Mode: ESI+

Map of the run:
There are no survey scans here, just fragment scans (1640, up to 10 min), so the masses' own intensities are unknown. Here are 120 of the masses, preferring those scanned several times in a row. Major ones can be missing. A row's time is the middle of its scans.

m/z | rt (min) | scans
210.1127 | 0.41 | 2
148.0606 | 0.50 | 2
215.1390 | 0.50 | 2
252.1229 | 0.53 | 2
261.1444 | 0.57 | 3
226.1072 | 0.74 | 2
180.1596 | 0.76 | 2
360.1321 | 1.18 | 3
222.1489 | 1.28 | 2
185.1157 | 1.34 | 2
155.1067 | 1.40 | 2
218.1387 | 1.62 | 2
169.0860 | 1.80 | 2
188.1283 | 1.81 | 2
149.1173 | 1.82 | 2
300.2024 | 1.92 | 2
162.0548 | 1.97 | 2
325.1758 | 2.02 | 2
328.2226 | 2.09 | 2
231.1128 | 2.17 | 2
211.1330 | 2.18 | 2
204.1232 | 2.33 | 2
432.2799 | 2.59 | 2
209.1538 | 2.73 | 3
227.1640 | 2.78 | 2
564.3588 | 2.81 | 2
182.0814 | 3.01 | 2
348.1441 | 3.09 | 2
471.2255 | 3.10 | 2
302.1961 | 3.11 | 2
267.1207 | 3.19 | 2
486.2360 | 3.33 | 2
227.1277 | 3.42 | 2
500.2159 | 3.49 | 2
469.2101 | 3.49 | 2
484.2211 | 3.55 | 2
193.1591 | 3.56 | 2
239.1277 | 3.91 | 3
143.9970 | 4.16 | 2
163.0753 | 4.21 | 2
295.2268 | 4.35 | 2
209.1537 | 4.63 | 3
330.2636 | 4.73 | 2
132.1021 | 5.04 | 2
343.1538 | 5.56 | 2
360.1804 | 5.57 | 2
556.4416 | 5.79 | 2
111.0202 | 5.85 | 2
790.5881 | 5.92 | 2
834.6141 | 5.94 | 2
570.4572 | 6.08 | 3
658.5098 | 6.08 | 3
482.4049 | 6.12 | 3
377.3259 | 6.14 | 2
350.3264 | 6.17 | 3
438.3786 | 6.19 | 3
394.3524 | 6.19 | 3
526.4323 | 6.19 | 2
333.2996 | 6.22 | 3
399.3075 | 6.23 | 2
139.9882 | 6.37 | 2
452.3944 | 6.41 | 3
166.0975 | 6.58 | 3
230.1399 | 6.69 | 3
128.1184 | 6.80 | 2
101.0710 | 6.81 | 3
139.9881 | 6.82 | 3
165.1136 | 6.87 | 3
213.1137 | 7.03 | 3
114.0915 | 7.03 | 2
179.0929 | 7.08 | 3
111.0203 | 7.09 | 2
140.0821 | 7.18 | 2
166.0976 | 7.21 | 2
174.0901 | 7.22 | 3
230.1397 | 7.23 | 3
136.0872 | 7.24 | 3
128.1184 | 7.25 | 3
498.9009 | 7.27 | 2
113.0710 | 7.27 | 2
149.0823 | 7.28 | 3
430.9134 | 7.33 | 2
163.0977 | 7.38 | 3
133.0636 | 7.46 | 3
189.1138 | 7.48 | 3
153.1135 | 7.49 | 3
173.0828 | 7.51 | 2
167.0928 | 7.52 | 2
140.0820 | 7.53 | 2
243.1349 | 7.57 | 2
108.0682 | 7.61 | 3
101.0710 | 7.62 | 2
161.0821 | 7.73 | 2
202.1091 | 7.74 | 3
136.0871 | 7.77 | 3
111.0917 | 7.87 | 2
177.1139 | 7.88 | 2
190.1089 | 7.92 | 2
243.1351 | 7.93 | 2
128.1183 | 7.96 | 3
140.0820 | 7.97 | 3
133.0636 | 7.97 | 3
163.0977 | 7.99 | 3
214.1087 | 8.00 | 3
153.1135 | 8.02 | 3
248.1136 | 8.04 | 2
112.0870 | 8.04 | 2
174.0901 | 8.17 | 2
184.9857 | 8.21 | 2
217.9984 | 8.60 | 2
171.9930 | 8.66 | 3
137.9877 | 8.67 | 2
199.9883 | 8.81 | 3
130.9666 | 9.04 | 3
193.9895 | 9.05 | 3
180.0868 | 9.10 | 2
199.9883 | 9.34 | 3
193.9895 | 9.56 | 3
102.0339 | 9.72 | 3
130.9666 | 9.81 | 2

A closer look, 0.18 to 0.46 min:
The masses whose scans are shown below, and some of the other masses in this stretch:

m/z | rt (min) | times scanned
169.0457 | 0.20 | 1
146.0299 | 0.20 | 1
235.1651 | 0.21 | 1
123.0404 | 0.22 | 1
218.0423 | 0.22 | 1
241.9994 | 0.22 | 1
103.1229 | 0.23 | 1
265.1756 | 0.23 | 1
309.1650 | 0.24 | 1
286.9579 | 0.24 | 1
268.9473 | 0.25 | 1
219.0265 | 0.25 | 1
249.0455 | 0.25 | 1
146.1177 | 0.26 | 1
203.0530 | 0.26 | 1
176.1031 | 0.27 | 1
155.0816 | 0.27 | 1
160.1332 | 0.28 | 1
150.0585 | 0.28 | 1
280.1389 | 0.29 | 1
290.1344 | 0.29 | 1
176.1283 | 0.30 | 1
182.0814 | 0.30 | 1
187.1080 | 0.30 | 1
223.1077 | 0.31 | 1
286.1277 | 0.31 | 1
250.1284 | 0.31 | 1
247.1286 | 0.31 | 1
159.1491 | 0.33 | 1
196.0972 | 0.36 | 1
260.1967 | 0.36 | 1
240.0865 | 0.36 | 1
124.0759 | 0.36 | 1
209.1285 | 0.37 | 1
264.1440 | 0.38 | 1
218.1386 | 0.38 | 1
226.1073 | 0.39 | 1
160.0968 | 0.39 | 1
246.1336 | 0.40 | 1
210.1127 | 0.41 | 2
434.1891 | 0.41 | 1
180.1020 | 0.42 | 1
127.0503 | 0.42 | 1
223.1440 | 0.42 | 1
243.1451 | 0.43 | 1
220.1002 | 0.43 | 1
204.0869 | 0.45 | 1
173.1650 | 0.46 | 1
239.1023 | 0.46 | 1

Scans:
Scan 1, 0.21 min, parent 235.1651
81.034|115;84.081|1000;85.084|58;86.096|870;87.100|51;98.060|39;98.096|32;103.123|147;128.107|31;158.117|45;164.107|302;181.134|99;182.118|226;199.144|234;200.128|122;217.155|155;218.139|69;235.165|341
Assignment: C10H23N2O4+; most likely C10H22N2O4 as [M+H]+. No structure assigned. Confidence 0.97.
Assigned peaks: 81.034 C5H5O+; 84.081 C5H10N+ (C5H13NO4 lost); 86.096 C5H12N+ (C5H11NO4 lost); 103.123 C5H15N2+ (C5H8O4 lost); 158.117 C8H16NO2+ (C2H7NO2 lost); 164.107 C10H14NO+; 181.134 C10H17N2O+ (3 H2O lost); 182.118 C10H16NO2+ (2 H2O + NH3 lost); 199.144 C10H19N2O2+ (2 H2O lost); 200.128 C10H18NO3+ (H2O + NH3 lost); 217.155 C10H21N2O3+ (H2O lost); 218.139 C10H20NO4+ (NH3 lost); 235.165 precursor
Chance of each structure for C10H22N2O4 [M+H]+: 1-(5-aminopentylamino)-3,4,5-trihydroxypentan-2-one, NCCCCCNCC(=O)C(O)C(O)CO: 0.39; NCCCCCNCC1OC(O)C(O)C1O (in silico): 0.03; none of these: 0.58

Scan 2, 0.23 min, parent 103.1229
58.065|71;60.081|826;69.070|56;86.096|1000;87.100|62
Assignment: The ion is C5H15N2+. May be an in-source fragment. Confidence 1.00.
Assigned peaks: 58.065 C3H8N+ (C2H7N lost); 60.081 C3H10N+ (C2H5N lost); 86.096 C5H12N+ (NH3 lost)

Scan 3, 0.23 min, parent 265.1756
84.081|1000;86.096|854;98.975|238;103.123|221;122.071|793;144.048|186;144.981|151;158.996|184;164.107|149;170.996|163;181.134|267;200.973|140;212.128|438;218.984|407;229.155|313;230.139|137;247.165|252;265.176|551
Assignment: C11H25N2O5+; most likely C11H24N2O5 as [M+H]+. No structure assigned. Confidence 0.93.
Assigned peaks: 84.081 C5H10N+ (C6H15NO5 lost); 86.096 C5H12N+ (C6H13NO5 lost); 103.123 C5H15N2+ (C6H10O5 lost); 164.107 C10H14NO+; 181.134 C10H17N2O+; 212.128 C11H18NO3+ (2 H2O + NH3 lost); 229.155 C11H21N2O3+ (2 H2O lost); 230.139 C11H20NO4+ (H2O + NH3 lost); 247.165 C11H23N2O4+ (H2O lost); 265.176 precursor
Chance of each structure for C11H24N2O5 [M+H]+: NCCCCCNCC(=O)C(O)C(O)C(O)CO (in silico): 0.13; NCCCCCNC(C=O)C(O)C(O)C(O)CO (in silico): 0.03; none of these: 0.84

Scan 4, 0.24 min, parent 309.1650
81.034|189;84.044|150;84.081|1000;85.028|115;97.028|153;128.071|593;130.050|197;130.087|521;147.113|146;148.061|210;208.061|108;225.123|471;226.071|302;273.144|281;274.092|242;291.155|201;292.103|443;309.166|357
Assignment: C12H25N2O7+; most likely C12H24N2O7 as [M+H]+. No structure assigned. Confidence 0.97. Likely class: Carboxylic acids and derivatives.
Assigned peaks: 81.034 C5H5O+; 84.044 C4H6NO+; 84.081 C5H10N+; 85.028 C4H5O2+; 97.028 C5H5O2+; 128.071 C6H10NO2+ (C6H15NO5 lost); 130.050 C5H8NO3+ (C7H17NO4 lost); 130.087 C6H12NO2+ (C6H13NO5 lost); 147.113 C6H15N2O2+ (C6H10O5 lost); 148.061 C5H10NO4+ (C7H15NO3 lost); 225.123 C11H17N2O3+; 273.144 C12H21N2O5+ (2 H2O lost); 291.155 C12H23N2O6+ (H2O lost); 309.166 precursor
Chance of each structure for C12H24N2O7 [M+H]+: fructosyl-lysine, NC(CCCCNCC(=O)C(O)C(O)C(O)CO)C(=O)O: 0.36; NC(CCCCNCC1(O)OCC(O)C(O)C1O)C(=O)O: 0.08; NCCCCC(NCC(=O)C(O)C(O)C(O)CO)C(=O)O: 0.05; e-Fructoselysine, NC(CCCCNCC1(O)OC(CO)C(O)C1O)C(=O)O: 0.05; NCCCCC(NCC1(O)OC(CO)C(O)C1O)C(=O)O: 0.04; none of these: 0.42

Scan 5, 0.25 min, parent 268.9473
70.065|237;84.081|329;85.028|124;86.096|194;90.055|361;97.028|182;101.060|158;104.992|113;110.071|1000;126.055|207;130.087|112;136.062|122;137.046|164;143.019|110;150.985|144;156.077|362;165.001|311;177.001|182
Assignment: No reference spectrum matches. No formula scored well.

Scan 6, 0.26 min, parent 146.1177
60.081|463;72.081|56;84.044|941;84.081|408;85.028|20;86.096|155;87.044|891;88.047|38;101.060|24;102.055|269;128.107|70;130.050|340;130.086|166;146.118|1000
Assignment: The ion is C7H16NO2+. Confidence 1.00.
Assigned peaks: 60.081 C3H10N+ (C4H6O2 lost); 72.081 C4H10N+ (C3H6O2 lost); 84.044 C4H6NO+; 84.081 C5H10N+ (C2H6O2 lost); 86.096 C5H12N+ (C2H4O2 lost); 87.044 C4H7O2+ (C3H9N lost); 102.055 C4H8NO2+ (C3H8 lost); 128.107 C7H14NO+ (H2O lost); 130.086 C6H12NO2+ (CH4 lost); 146.118 precursor

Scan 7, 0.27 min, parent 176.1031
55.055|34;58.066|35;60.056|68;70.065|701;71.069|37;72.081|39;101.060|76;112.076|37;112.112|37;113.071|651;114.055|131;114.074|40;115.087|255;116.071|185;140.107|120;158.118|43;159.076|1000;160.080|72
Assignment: [M+H]+, C6H13N3O3, NC(=O)NCCCC(N)C(=O)O, Citrulline [level 2] A positional isomer or stereoisomer could give the same spectrum.
Assigned peaks: 70.065 C4H8N+ (C2H6N2O3 lost); 113.071 C5H9N2O+ (CH5NO2 lost); 114.055 C5H8NO2+ (CH6N2O lost); 115.087 C5H11N2O+ (CH3NO2 lost); 116.071 C5H10NO2+ (CH4N2O lost); 159.076 C6H11N2O3+ (NH3 lost)

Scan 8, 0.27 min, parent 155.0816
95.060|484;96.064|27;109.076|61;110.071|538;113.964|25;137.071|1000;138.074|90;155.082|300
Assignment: C7H11N2O2+; most likely C7H10N2O2 as [M+H]+. No structure assigned. Confidence 0.99.
Assigned peaks: 95.060 C5H7N2+ (C2H4O2 lost); 109.076 C6H9N2+ (CH2O2 lost); 137.071 C7H9N2O+ (H2O lost); 155.082 precursor
Chance of each structure for C7H10N2O2 [M+H]+: 3-(1-methylimidazol-4-yl)propanoic acid, Cn1cnc(CCC(=O)O)c1: 0.13; none of these: 0.87

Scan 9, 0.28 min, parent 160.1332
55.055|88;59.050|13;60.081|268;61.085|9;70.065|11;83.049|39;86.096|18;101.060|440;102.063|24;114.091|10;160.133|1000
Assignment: The ion is C8H18NO2+. Confidence 1.00.
Assigned peaks: 55.055 C4H7+ (C4H11NO2 lost); 60.081 C3H10N+ (C5H8O2 lost); 83.049 C5H7O+; 86.096 C5H12N+ (C3H6O2 lost); 101.060 C5H9O2+ (C3H9N lost); 160.133 precursor

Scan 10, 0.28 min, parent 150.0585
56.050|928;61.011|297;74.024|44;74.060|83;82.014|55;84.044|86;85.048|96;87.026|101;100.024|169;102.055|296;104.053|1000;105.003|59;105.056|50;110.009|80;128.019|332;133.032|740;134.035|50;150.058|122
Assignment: [M+H]+, C5H11NO2S, CSCCC(N)C(=O)O, Methionine [level 2].
Assigned peaks: 56.050 C3H6N+ (C2H6O2S lost); 61.011 C2H5S+ (C3H7NO2 lost); 74.024 C2H4NO2+ (C3H8S lost); 74.060 C3H8NO+ (C2H4OS lost); 84.044 C4H6NO+; 87.026 C4H7S+ (CH5NO2 lost); 102.055 C4H8NO2+ (CH4S lost); 104.053 C4H10NS+ (CH2O2 lost); 133.032 C5H9O2S+ (NH3 lost); 150.058 precursor

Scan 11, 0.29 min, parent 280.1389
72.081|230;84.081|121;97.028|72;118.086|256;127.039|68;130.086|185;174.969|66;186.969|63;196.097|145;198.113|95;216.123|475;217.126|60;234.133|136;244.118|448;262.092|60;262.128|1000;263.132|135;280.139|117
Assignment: C11H22NO7+; most likely C11H21NO7 as [M+H]+. No structure assigned. Confidence 0.99. Likely class: Carboxylic acids and derivatives.
Assigned peaks: 72.081 C4H10N+; 84.081 C5H10N+ (C6H12O7 lost); 97.028 C5H5O2+; 118.086 C5H12NO2+ (C6H10O5 lost); 127.039 C6H7O3+; 130.086 C6H12NO2+ (C5H10O5 lost); 196.097 C10H14NO3+; 198.113 C10H16NO3+; 216.123 C10H18NO4+ (CH2O2 + H2O lost); 234.133 C10H20NO5+ (CH2O2 lost); 244.118 C11H18NO5+ (2 H2O lost); 262.128 C11H20NO6+ (H2O lost); 280.139 precursor
Chance of each structure for C11H21NO7 [M+H]+: N-(1-Deoxy-1-fructosyl)valine, CC(C)C(NCC1(O)OC(CO)C(O)C1O)C(=O)O: 0.16; CC(C)C(NCC(=O)C(O)C(O)C(O)CO)C(=O)O: 0.08; N-(1-deoxy-fructopyranos-1-yl)-valine betaine, CC(C)C(NCC1(O)OCC(O)C(O)C1O)C(=O)O: 0.07; none of these: 0.69

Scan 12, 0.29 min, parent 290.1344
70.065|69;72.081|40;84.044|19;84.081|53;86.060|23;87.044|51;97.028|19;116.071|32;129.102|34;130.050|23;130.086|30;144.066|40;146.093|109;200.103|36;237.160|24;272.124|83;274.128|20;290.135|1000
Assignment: The ion is C11H20N3O6+. Confidence 0.93.
Assigned peaks: 70.065 C4H8N+; 72.081 C4H10N+; 84.044 C4H6NO+; 84.081 C5H10N+; 86.060 C4H8NO+; 87.044 C4H7O2+; 97.028 C5H5O2+ (C6H15N3O4 lost); 116.071 C5H10NO2+ (C6H10N2O4 lost); 129.102 C6H13N2O+ (C5H7NO5 lost); 130.050 C5H8NO3+ (C6H12N2O3 lost); 130.086 C6H12NO2+ (C5H8N2O4 lost); 144.066 C6H10NO3+ (C5H10N2O3 lost); 146.093 C5H12N3O2+ (C6H8O4 lost); 200.103 C8H14N3O3+ (C3H6O3 lost); 272.124 C11H18N3O5+ (H2O lost); 290.135 precursor

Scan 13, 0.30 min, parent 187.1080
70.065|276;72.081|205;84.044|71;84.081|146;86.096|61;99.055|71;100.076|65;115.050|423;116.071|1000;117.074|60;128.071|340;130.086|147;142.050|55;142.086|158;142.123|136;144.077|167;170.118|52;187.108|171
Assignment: C8H15N2O3+; most likely C8H14N2O3 as [M+H]+. No structure assigned. Confidence 0.97.
Assigned peaks: 70.065 C4H8N+ (C4H7NO3 lost); 72.081 C4H10N+ (C4H5NO3 lost); 84.044 C4H6NO+ (C4H9NO2 lost); 84.081 C5H10N+ (C3H5NO3 lost); 86.096 C5H12N+ (C3H3NO3 lost); 99.055 C4H7N2O+ (C4H8O2 lost); 100.076 C5H10NO+ (C3H5NO2 lost); 115.050 C4H7N2O2+ (C4H8O lost); 116.071 C5H10NO2+ (C3H5NO lost); 128.071 C6H10NO2+ (C2H5NO lost); 130.086 C6H12NO2+ (C2H3NO lost); 142.050 C6H8NO3+ (C2H7N lost); 142.086 C7H12NO2+ (CH3NO lost); 187.108 precursor
Chance of each structure for C8H14N2O3 [M+H]+: Alanyl-proline, CC(N)C(=O)N1CCCC1C(=O)O: 0.47; 1-[2-(methylamino)acetyl]pyrrolidine-2-carboxylic acid, CNCC(=O)N1CCCC1C(=O)O: 0.04; none of these: 0.49

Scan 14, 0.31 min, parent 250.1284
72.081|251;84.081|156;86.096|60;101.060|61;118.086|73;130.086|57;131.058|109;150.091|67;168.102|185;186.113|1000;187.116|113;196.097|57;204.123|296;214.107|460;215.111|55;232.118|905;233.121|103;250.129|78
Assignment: C10H20NO6+; most likely C10H19NO6 as [M+H]+. No structure assigned. Confidence 0.99. Likely class: Carboxylic acids and derivatives.
Assigned peaks: 72.081 C4H10N+ (C6H10O6 lost); 84.081 C5H10N+ (C5H10O6 lost); 86.096 C5H12N+ (C5H8O6 lost); 101.060 C5H9O2+ (C5H11NO4 lost); 118.086 C5H12NO2+ (C5H8O4 lost); 130.086 C6H12NO2+ (C4H8O4 lost); 150.091 C9H12NO+; 168.102 C9H14NO2+; 186.113 C9H16NO3+ (CH2O2 + H2O lost); 196.097 C10H14NO3+ (3 H2O lost); 204.123 C9H18NO4+ (CH2O2 lost); 214.107 C10H16NO4+ (2 H2O lost); 232.118 C10H18NO5+ (H2O lost); 250.129 precursor
Chance of each structure for C10H19NO6 [M+H]+: CC(C)C(NCC1(O)OCC(O)C1O)C(=O)O (in silico): 0.14; CC(C)C(NCC(=O)C(O)C(O)CO)C(=O)O: 0.13; O=C(O)CCCCNCC1(O)OCC(O)C1O: 0.04; none of these: 0.69

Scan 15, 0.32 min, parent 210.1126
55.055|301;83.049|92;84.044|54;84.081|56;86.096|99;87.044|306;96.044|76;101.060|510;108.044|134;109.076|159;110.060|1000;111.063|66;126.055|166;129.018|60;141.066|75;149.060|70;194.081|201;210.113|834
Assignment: The ion is C11H16NO3+. Confidence 0.99.
Assigned peaks: 55.055 C4H7+ (C7H9NO3 lost); 83.049 C5H7O+ (C6H9NO2 lost); 84.044 C4H6NO+ (C7H10O2 lost); 84.081 C5H10N+ (C6H6O3 lost); 86.096 C5H12N+ (C6H4O3 lost); 87.044 C4H7O2+ (C7H9NO lost); 96.044 C5H6NO+ (C6H10O2 lost); 101.060 C5H9O2+ (C6H7NO lost); 108.044 C6H6NO+ (C5H10O2 lost); 110.060 C6H8NO+ (C5H8O2 lost); 126.055 C6H8NO2+ (C5H8O lost); 149.060 C9H9O2+ (C2H7NO lost); 194.081 C10H12NO3+ (CH4 lost); 210.113 precursor

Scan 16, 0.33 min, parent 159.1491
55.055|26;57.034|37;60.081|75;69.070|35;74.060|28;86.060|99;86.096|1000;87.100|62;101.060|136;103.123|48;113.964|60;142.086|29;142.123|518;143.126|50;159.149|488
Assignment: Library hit: C3:0 Cadaverine; C8H18N2O; [M+H]+; CCC(=O)NCCCCCN. No standard was run, so an isomer is possible.
Assigned peaks: 57.034 C3H5O+ (C5H14N2 lost); 60.081 C3H10N+ (C5H9NO lost); 69.070 C5H9+ (C3H10N2O lost); 74.060 C3H8NO+ (C5H11N lost); 86.060 C4H8NO+ (C4H11N lost); 86.096 C5H12N+ (C3H7NO lost); 103.123 C5H15N2+ (C3H4O lost); 142.123 C8H16NO+ (NH3 lost); 159.149 precursor

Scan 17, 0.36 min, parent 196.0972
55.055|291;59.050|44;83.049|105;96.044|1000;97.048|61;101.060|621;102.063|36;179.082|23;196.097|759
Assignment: The ion is C10H14NO3+. Confidence 0.99.
Assigned peaks: 55.055 C4H7+ (C6H7NO3 lost); 59.050 C3H7O+ (C7H7NO2 lost); 83.049 C5H7O+ (C5H7NO2 lost); 96.044 C5H6NO+ (C5H8O2 lost); 101.060 C5H9O2+ (C5H5NO lost); 196.097 precursor
Chance of each structure for C10H13NO3 [M+H]+: 5-(4-oxo-1-pyridinyl)pentanoic acid, O=C(O)CCCCn1ccc(=O)cc1: 0.14; O=C([O-])CCCC[n+]1cccc(O)c1 (in silico): 0.03; none of these: 0.83

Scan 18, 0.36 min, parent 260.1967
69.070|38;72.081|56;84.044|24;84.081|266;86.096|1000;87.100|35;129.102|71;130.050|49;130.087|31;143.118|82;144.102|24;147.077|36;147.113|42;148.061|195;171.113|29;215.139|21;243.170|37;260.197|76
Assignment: C12H26N3O3+; most likely C12H25N3O3 as [M+H]+. No structure assigned. Confidence 0.99.
Assigned peaks: 72.081 C4H10N+ (C8H16N2O3 lost); 84.081 C5H10N+ (C7H16N2O3 lost); 86.096 C5H12N+ (C7H14N2O3 lost); 129.102 C6H13N2O+ (C6H13NO2 lost); 130.050 C5H8NO3+ (C7H18N2 lost); 143.118 C7H15N2O+ (C5H11NO2 lost); 147.113 C6H15N2O2+ (C6H11NO lost); 260.197 precursor
Chance of each structure for C12H25N3O3 [M+H]+: isoleucyl-lysine, CCC(C)C(N)C(=O)NC(CCCCN)C(=O)O: 0.17; leucyllysine, CC(C)CC(N)C(=O)NC(CCCCN)C(=O)O: 0.10; H-Lys-Leu-OH, CC(C)CC(NC(=O)C(N)CCCCN)C(=O)O: 0.04; Lysyl-Isoleucine, CCC(C)C(NC(=O)C(N)CCCCN)C(=O)O: 0.04; none of these: 0.65

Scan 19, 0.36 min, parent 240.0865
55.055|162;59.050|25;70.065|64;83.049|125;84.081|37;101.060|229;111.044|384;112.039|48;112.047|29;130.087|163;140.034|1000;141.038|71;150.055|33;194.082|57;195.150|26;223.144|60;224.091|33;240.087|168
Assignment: C11H14NO5+; most likely C11H13NO5 as [M+H]+. No structure assigned. Confidence 0.92.
Assigned peaks: 55.055 C4H7+ (C7H7NO5 lost); 70.065 C4H8N+ (C7H6O5 lost); 83.049 C5H7O+ (C6H7NO4 lost); 101.060 C5H9O2+ (C6H5NO3 lost); 111.044 C6H7O2+ (C5H7NO3 lost); 112.039 C5H6NO2+ (C6H8O3 lost); 140.034 C6H6NO3+ (C5H8O2 lost); 194.082 C10H12NO3+ (CH2O2 lost); 240.087 precursor

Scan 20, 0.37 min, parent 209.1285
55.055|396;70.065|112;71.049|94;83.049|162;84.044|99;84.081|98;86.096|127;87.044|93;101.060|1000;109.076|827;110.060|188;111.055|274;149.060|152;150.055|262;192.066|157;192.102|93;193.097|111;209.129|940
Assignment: Tentative composition C11H17N2O2+. Confidence 0.81.
Assigned peaks: 55.055 C4H7+ (C7H10N2O2 lost); 70.065 C4H8N+ (C7H9NO2 lost); 71.049 C4H7O+ (C7H10N2O lost); 83.049 C5H7O+ (C6H10N2O lost); 84.044 C4H6NO+ (C7H11NO lost); 84.081 C5H10N+ (C6H7NO2 lost); 86.096 C5H12N+ (C6H5NO2 lost); 87.044 C4H7O2+ (C7H10N2 lost); 101.060 C5H9O2+ (C6H8N2 lost); 109.076 C6H9N2+ (C5H8O2 lost); 110.060 C6H8NO+ (C5H9NO lost); 111.055 C5H7N2O+ (C6H10O lost); 149.060 C9H9O2+ (C2H8N2 lost); 150.055 C8H8NO2+ (C3H9N lost); 192.102 C11H14NO2+ (NH3 lost); 193.097 C10H13N2O2+ (CH4 lost); 209.129 precursor

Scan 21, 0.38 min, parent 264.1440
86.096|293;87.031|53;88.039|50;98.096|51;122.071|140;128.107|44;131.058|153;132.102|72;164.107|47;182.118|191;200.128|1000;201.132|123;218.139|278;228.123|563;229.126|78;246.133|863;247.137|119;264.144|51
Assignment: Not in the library, but it fragments like a known compound (CC(C)CC(NC(C=O)C(O)C(O)C(O)CO)C(=O)O) offset by -30.0106 = -CH2O. That gives C11H21NO6 ([M+H]+). Treat the relationship as a lead only.
Assigned peaks: 86.096 C5H12N+ (C6H10O6 lost); 88.039 C3H6NO2+ (C8H16O4 lost); 98.096 C6H12N+ (C5H10O6 lost); 128.107 C7H14NO+ (C4H8O5 lost); 132.102 C6H14NO2+ (C5H8O4 lost); 164.107 C10H14NO+; 182.118 C10H16NO2+; 200.128 C10H18NO3+ (CH2O2 + H2O lost); 218.139 C10H20NO4+ (CH2O2 lost); 228.123 C11H18NO4+ (2 H2O lost); 246.133 C11H20NO5+ (H2O lost); 264.144 precursor

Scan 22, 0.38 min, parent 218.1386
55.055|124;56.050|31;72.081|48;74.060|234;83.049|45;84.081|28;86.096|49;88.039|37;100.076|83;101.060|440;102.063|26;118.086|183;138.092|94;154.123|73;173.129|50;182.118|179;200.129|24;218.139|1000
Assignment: The ion is C10H20NO4+. Confidence 1.00.
Assigned peaks: 55.055 C4H7+ (C6H13NO4 lost); 56.050 C3H6N+ (C7H14O4 lost); 72.081 C4H10N+ (C6H10O4 lost); 74.060 C3H8NO+ (C7H12O3 lost); 83.049 C5H7O+ (C5H13NO3 lost); 84.081 C5H10N+ (C5H10O4 lost); 86.096 C5H12N+ (C5H8O4 lost); 88.039 C3H6NO2+ (C7H14O2 lost); 100.076 C5H10NO+ (C5H10O3 lost); 101.060 C5H9O2+ (C5H11NO2 lost); 118.086 C5H12NO2+ (C5H8O2 lost); 138.092 C8H12NO+; 154.123 C9H16NO+ (CH2O2 + H2O lost); 182.118 C10H16NO2+ (2 H2O lost); 200.129 C10H18NO3+ (H2O lost); 218.139 precursor

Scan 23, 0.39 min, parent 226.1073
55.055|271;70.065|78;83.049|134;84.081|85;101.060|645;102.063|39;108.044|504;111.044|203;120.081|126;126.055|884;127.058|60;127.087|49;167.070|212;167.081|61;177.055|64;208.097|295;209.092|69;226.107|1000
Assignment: C11H16NO4+; most likely C11H15NO4 as [M+H]+. No structure assigned. Confidence 0.84.
Assigned peaks: 55.055 C4H7+ (C7H9NO4 lost); 70.065 C4H8N+ (C7H8O4 lost); 83.049 C5H7O+ (C6H9NO3 lost); 84.081 C5H10N+ (C6H6O4 lost); 101.060 C5H9O2+ (C6H7NO2 lost); 108.044 C6H6NO+ (C5H10O3 lost); 111.044 C6H7O2+ (C5H9NO2 lost); 120.081 C8H10N+ (C3H6O4 lost); 126.055 C6H8NO2+ (C5H8O2 lost); 167.070 C9H11O3+ (C2H5NO lost); 177.055 C10H9O3+; 208.097 C11H14NO3+ (H2O lost); 226.107 precursor

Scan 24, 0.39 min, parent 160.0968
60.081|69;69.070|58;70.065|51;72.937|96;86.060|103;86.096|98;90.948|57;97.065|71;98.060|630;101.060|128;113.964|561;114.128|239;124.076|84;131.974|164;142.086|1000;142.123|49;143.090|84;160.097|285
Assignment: C7H14NO3+; most likely C7H13NO3 as [M+H]+. No structure assigned. Confidence 0.93.
Assigned peaks: 60.081 C3H10N+ (C4H4O3 lost); 69.070 C5H9+ (C2H5NO3 lost); 70.065 C4H8N+ (C3H6O3 lost); 86.060 C4H8NO+ (C3H6O2 lost); 86.096 C5H12N+ (C2H2O3 lost); 97.065 C6H9O+ (CH5NO2 lost); 98.060 C5H8NO+ (C2H6O2 lost); 101.060 C5H9O2+ (C2H5NO lost); 124.076 C7H10NO+ (2 H2O lost); 142.086 C7H12NO2+ (H2O lost); 160.097 precursor
Chance of each structure for C7H13NO3 [M+H]+: 1-(2,3-dihydroxypropyl)pyrrolidin-2-one, O=C1CCCN1CC(O)CO (in silico): 0.12; none of these: 0.88

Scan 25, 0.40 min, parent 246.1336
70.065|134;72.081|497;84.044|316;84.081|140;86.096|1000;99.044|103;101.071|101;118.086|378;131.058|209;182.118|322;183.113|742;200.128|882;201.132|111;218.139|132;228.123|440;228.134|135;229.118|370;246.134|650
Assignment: Comes out with scan 21, and together they fit one molecule, C11H21NO6, as [M+H]+ there and [M+H-H2O]+ here. So this ion is probably C11H20NO5+.
Assigned peaks: 70.065 C4H8N+ (C7H12O5 lost); 72.081 C4H10N+ (C7H10O5 lost); 84.044 C4H6NO+ (C7H14O4 lost); 84.081 C5H10N+ (C6H10O5 lost); 86.096 C5H12N+ (C6H8O5 lost); 99.044 C5H7O2+ (C6H13NO3 lost); 118.086 C5H12NO2+ (C6H8O3 lost); 182.118 C10H16NO2+ (CH2O2 + H2O lost); 200.128 C10H18NO3+ (CH2O2 lost); 218.139 C10H20NO4+ (CO lost); 228.123 C11H18NO4+ (H2O lost); 246.134 precursor

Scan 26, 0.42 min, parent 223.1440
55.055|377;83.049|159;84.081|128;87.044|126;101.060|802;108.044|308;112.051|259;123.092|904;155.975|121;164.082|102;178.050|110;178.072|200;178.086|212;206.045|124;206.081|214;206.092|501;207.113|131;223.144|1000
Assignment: The ion is C12H19N2O2+. Confidence 0.96.
Assigned peaks: 55.055 C4H7+ (C8H12N2O2 lost); 83.049 C5H7O+ (C7H12N2O lost); 84.081 C5H10N+ (C7H9NO2 lost); 87.044 C4H7O2+ (C8H12N2 lost); 101.060 C5H9O2+ (C7H10N2 lost); 108.044 C6H6NO+ (C6H13NO lost); 123.092 C7H11N2+ (C5H8O2 lost); 178.086 C10H12NO2+ (C2H7N lost); 207.113 C11H15N2O2+ (CH4 lost); 223.144 precursor

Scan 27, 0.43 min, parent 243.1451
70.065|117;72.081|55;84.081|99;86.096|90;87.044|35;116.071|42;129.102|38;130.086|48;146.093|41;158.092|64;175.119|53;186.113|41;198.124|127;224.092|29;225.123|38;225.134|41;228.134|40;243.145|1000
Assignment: Tentative composition C10H19N4O3+. Confidence 0.81.
Assigned peaks: 70.065 C4H8N+ (C6H11N3O3 lost); 72.081 C4H10N+ (C6H9N3O3 lost); 84.081 C5H10N+ (C5H9N3O3 lost); 86.096 C5H12N+ (C5H7N3O3 lost); 87.044 C4H7O2+ (C6H12N4O lost); 116.071 C5H10NO2+ (C5H9N3O lost); 129.102 C6H13N2O+ (C4H6N2O2 lost); 130.086 C6H12NO2+ (C4H7N3O lost); 146.093 C5H12N3O2+ (C5H7NO lost); 158.092 C6H12N3O2+ (C4H7NO lost); 175.119 C6H15N4O2+ (C4H4O lost); 186.113 C9H16NO3+ (CH3N3 lost); 198.124 C9H16N3O2+ (CH3NO lost); 225.134 C10H17N4O2+ (H2O lost); 243.145 precursor

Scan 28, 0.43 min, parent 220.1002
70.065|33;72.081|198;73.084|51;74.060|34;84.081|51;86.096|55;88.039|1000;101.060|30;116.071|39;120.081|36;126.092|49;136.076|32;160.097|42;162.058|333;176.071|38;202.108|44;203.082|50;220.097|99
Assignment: C9H18NO3S+; most likely C9H17NO3S as [M+H]+. No structure assigned. Confidence 0.97.
Assigned peaks: 72.081 C4H10N+ (C5H8O3S lost); 84.081 C5H10N+ (C4H8O3S lost); 86.096 C5H12N+ (C4H6O3S lost); 88.039 C3H6NO2+ (C6H12OS lost); 126.092 C7H12NO+ (C2H6O2S lost); 160.097 C7H14NO3+ (C2H4S lost); 162.058 C6H12NO2S+ (C3H6O lost)

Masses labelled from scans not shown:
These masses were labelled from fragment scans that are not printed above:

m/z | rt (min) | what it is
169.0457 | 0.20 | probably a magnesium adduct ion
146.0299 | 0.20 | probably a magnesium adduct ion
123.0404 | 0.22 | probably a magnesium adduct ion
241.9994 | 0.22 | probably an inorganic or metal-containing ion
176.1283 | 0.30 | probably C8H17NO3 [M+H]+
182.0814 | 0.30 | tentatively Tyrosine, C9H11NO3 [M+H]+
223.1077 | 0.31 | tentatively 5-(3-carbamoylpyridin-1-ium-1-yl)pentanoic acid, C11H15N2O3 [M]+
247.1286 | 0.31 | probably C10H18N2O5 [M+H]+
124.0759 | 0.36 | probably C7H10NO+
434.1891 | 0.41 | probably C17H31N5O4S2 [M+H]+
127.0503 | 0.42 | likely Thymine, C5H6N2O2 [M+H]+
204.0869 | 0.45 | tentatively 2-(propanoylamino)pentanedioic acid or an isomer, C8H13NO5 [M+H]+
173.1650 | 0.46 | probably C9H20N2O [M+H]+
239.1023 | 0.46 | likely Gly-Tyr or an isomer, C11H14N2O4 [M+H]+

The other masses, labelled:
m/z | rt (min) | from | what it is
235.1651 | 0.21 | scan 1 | probably C10H22N2O4 [M+H]+
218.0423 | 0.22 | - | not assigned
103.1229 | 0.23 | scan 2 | C5H15N2+
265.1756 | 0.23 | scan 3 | probably C11H24N2O5 [M+H]+
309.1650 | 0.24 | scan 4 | probably C12H24N2O7 [M+H]+
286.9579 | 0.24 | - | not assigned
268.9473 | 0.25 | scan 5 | not assigned
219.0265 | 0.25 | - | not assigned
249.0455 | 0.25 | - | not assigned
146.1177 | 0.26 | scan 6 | C7H16NO2+
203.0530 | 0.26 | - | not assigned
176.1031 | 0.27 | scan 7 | putatively Citrulline, C6H13N3O3 [M+H]+
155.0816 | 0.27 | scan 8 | probably C7H10N2O2 [M+H]+
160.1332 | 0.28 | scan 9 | C8H18NO2+
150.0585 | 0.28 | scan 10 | putatively Methionine, C5H11NO2S [M+H]+
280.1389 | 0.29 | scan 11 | probably C11H21NO7 [M+H]+
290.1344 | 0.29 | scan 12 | C11H20N3O6+
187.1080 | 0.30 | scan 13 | probably C8H14N2O3 [M+H]+
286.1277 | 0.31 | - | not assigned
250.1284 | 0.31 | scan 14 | probably C10H19NO6 [M+H]+
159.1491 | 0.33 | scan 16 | putatively C3:0 Cadaverine, C8H18N2O [M+H]+
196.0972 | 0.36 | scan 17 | C10H14NO3+
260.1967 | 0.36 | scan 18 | probably C12H25N3O3 [M+H]+
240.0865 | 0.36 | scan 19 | probably C11H13NO5 [M+H]+
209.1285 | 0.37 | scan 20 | tentatively C11H17N2O2+
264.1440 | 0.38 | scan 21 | probably C11H21NO6 [M+H]+
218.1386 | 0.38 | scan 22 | C10H20NO4+
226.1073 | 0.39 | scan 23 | probably C11H15NO4 [M+H]+
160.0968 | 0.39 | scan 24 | probably C7H13NO3 [M+H]+
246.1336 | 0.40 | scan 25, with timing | probably [M+H-H2O]+ of the molecule that gives 264.1440 (C11H21NO6)
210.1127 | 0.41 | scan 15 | C11H16NO3+
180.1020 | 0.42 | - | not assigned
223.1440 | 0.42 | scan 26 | C12H19N2O2+
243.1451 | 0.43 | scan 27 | tentatively C10H19N4O3+
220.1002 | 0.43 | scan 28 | probably C9H17NO3S [M+H]+

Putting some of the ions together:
- At 0.38 min, 2 masses probably come from one molecule, C11H21NO6: 264.1440 [M+H]+ and 246.1336 [M+H-H2O]+.